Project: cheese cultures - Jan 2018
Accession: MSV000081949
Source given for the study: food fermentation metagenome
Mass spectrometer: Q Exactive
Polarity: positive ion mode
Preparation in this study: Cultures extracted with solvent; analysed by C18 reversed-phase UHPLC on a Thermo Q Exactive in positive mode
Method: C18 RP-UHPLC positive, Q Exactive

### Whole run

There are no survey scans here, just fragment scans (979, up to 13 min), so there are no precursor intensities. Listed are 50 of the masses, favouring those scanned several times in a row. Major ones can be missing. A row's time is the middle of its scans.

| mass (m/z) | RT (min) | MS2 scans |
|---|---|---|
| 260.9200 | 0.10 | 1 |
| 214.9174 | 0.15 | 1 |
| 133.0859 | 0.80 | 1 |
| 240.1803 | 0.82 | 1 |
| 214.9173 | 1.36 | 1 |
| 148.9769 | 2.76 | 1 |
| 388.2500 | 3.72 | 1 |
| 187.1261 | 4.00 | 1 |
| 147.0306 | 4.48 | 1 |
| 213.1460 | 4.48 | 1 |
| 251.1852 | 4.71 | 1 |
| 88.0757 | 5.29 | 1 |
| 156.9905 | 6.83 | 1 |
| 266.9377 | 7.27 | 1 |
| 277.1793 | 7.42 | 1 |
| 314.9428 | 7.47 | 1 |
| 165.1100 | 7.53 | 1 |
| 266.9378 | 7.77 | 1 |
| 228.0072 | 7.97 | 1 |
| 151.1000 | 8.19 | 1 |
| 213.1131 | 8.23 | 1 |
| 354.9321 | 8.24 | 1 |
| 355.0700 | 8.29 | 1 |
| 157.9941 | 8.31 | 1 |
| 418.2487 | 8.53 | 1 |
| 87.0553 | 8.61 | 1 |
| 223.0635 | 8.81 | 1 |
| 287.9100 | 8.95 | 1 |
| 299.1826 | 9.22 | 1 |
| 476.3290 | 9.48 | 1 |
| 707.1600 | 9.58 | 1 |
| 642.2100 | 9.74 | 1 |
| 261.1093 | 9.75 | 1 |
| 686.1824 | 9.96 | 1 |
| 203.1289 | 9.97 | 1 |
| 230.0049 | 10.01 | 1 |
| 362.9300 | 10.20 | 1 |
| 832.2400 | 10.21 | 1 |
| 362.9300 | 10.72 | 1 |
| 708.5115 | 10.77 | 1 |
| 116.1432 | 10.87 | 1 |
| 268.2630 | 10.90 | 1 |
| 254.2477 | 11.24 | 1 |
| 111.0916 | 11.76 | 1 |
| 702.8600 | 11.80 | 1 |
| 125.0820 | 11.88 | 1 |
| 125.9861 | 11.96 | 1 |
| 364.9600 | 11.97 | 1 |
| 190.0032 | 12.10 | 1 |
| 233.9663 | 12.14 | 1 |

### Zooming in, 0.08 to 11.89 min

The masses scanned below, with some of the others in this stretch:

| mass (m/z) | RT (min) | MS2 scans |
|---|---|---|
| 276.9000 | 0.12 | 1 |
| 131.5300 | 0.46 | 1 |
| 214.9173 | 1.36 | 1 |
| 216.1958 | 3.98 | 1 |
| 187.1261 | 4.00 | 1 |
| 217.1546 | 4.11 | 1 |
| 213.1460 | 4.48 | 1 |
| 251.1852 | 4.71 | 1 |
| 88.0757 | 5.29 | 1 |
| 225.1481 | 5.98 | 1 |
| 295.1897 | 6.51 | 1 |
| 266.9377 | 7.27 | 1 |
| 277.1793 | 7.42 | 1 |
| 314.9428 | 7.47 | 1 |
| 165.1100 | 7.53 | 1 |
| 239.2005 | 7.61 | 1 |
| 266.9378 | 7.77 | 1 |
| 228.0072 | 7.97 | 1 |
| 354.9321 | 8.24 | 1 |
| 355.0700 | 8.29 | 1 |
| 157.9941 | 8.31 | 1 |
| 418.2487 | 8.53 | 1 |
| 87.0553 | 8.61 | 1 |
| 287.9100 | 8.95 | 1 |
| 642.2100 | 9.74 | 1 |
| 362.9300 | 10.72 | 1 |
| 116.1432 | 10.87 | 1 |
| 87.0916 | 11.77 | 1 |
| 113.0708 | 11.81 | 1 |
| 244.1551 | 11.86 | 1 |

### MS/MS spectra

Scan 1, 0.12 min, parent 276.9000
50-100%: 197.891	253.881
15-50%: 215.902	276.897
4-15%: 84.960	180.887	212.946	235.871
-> Likely inorganic or metal-containing ion.

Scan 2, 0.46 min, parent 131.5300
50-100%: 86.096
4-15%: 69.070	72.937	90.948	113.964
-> Not annotated.

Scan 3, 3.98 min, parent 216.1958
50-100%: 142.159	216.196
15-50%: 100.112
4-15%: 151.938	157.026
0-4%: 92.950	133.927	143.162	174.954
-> Ion C12H26NO2+, likely [M+H]+ of C12H25NO2; structure open. Class: Carboxylic acids and derivatives.
Fragment ions: 100.112 C6H14N+ | 142.159 C9H20N+ | 216.196 precursor
Ranked candidates for C12H25NO2 [M+H]+: 3-(dibutylamino)-2-methylpropanoic acid, CCCCN(CCCC)CC(C)C(=O)O: 0.10 | something else: 0.90

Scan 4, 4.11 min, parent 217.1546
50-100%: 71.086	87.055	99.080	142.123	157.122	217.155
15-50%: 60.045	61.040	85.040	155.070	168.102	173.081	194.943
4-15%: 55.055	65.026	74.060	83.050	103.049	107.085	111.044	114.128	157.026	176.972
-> Ion C10H21N2O3+, likely [M+H]+ of C10H20N2O3; structure open.
Fragment ions: 55.055 C4H7+ | 60.045 C2H6NO+ | 71.086 C5H11+ | 74.060 C3H8NO+ | 83.050 C5H7O+ | 85.040 C3H5N2O+ | 87.055 C3H7N2O+ | 99.080 C6H11O+ | 103.049 C3H7N2O2+ | 107.085 C8H11+ | 111.044 C6H7O2+ | 114.128 C7H16N+ | 142.123 C8H16NO+ | 157.122 C9H17O2+ | 168.102 C9H14NO2+ | 217.155 precursor

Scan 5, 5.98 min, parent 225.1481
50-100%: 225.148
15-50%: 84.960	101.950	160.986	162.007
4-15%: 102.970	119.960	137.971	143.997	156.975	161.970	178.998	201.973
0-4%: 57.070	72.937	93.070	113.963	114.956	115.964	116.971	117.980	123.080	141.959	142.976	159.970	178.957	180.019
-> Best ion formula, uncertain: C13H21O3+. This spectrum alone may not be enough to confirm it.

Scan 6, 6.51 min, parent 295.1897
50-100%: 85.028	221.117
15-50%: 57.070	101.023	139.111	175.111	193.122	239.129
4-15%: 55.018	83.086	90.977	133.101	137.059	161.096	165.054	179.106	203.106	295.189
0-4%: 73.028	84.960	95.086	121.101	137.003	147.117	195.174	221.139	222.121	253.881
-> Ion C17H27O4+, likely [M+H]+ of C17H26O4; structure open.
Fragment ions: 55.018 C3H3O+ | 57.070 C4H9+ | 83.086 C6H11+ | 85.028 C4H5O2+ | 101.023 C4H5O3+ | 133.101 C10H13+ | 137.059 C8H9O2+ | 139.111 C9H15O+ | 161.096 C11H13O+ | 165.054 C9H9O3+ | 175.111 C12H15O+ | 179.106 C11H15O2+ | 193.122 C12H17O2+ | 221.117 C13H17O3+ | 239.129 C13H19O4+ | 295.189 precursor

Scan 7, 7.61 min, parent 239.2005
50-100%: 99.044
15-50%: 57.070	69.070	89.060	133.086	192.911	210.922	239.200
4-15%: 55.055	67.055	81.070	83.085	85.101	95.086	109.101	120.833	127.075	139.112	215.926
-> The ion is C15H27O2+.
Fragment ions: 55.055 C4H7+ | 57.070 C4H9+ | 67.055 C5H7+ | 69.070 C5H9+ | 81.070 C6H9+ | 83.085 C6H11+ | 85.101 C6H13+ | 95.086 C7H11+ | 99.044 C5H7O2+ | 109.101 C8H13+ | 127.075 C7H11O2+ | 139.112 C9H15O+ | 239.200 precursor

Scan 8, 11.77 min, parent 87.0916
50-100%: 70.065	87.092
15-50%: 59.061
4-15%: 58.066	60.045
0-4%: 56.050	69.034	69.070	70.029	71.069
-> Ion C4H11N2+, likely [M+H]+ of C4H10N2; structure open.
Fragment ions: 58.066 C3H8N+ | 59.061 C2H7N2+ | 70.065 C4H8N+ | 87.092 precursor
Ranked candidates for C4H10N2 [M+H]+: Piperazine, C1CNCCN1: 0.40 | 2-methylazetidin-2-amine, CC1(N)CCN1: 0.05 | pyrrolidin-3-amine, NC1CCNC1: 0.04 | something else: 0.51

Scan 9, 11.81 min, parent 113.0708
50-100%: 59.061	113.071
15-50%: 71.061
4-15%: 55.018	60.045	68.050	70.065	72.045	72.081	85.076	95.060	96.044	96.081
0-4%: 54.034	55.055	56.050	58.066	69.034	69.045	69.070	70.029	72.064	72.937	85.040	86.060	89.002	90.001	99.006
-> Ion C5H9N2O+, likely [M+H]+ of C5H8N2O; structure open.
Fragment ions: 55.018 C3H3O+ | 55.055 C4H7+ | 56.050 C3H6N+ | 59.061 C2H7N2+ | 60.045 C2H6NO+ | 68.050 C4H6N+ | 69.034 C4H5O+ | 69.045 C3H5N2+ | 70.065 C4H8N+ | 71.061 C3H7N2+ | 72.045 C3H6NO+ | 85.040 C3H5N2O+ | 85.076 C4H9N2+ | 86.060 C4H8NO+ | 95.060 C5H7N2+ | 96.044 C5H6NO+ | 113.071 precursor
Ranked candidates for C5H8N2O [M+H]+: 2-methyl-4,5-dihydro-1H-pyrimidin-6-one, CC1=NCCC(=O)N1: 0.12 | N-(1-aminoethylidene)prop-2-enamide, C=CC(=O)N=C(C)N: 0.04 | 6-Methyl-2,3,4,5-tetrahydropyridazin-3-one, CC1=NNC(=O)CC1: 0.04 | something else: 0.80

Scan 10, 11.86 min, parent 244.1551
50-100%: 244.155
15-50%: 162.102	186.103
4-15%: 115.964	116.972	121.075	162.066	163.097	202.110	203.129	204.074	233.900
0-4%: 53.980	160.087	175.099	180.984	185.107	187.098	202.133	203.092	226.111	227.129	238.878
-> The ion is C13H18N5+. This ion alone may not settle the call.
Fragment ions: 121.075 C7H9N2+ | 160.087 C9H10N3+ | 162.102 C9H12N3+ | 163.097 C8H11N4+ | 175.099 C9H11N4+ | 185.107 C12H13N2+ | 186.103 C11H12N3+ | 187.098 C10H11N4+ | 202.110 C10H12N5+ | 202.133 C12H16N3+ | 203.129 C11H15N4+ | 227.129 C13H15N4+ | 244.155 precursor

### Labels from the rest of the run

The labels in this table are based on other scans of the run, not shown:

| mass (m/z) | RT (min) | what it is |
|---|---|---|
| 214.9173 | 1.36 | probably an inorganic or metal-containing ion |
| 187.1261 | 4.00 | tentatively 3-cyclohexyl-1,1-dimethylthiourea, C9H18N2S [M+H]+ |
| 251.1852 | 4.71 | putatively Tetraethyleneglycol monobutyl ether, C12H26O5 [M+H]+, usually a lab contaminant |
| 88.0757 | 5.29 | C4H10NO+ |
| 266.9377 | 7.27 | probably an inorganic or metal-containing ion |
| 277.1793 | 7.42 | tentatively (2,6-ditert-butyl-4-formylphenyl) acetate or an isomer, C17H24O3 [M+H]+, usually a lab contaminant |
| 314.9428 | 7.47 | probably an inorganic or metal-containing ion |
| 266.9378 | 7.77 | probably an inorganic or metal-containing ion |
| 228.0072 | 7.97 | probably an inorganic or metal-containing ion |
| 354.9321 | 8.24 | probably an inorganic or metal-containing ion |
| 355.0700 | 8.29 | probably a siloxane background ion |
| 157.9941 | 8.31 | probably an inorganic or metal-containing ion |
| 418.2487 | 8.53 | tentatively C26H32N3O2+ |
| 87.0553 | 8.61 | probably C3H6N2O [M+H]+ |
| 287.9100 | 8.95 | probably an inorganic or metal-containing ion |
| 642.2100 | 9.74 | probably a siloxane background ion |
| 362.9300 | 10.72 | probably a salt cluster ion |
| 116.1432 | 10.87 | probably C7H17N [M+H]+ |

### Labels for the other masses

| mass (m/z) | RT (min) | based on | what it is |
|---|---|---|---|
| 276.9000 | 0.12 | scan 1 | probably an inorganic or metal-containing ion |
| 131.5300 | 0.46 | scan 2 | no label |
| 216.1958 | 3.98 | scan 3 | probably C12H25NO2 [M+H]+ |
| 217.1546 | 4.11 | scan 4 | probably C10H20N2O3 [M+H]+ |
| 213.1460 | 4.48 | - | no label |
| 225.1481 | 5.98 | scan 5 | tentatively C13H21O3+ |
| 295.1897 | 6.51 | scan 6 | probably C17H26O4 [M+H]+ |
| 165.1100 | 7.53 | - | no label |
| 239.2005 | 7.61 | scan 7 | C15H27O2+ |
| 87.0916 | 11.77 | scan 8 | probably C4H10N2 [M+H]+ |
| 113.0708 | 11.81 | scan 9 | probably C5H8N2O [M+H]+ |
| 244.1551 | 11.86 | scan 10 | probably C13H18N5+ |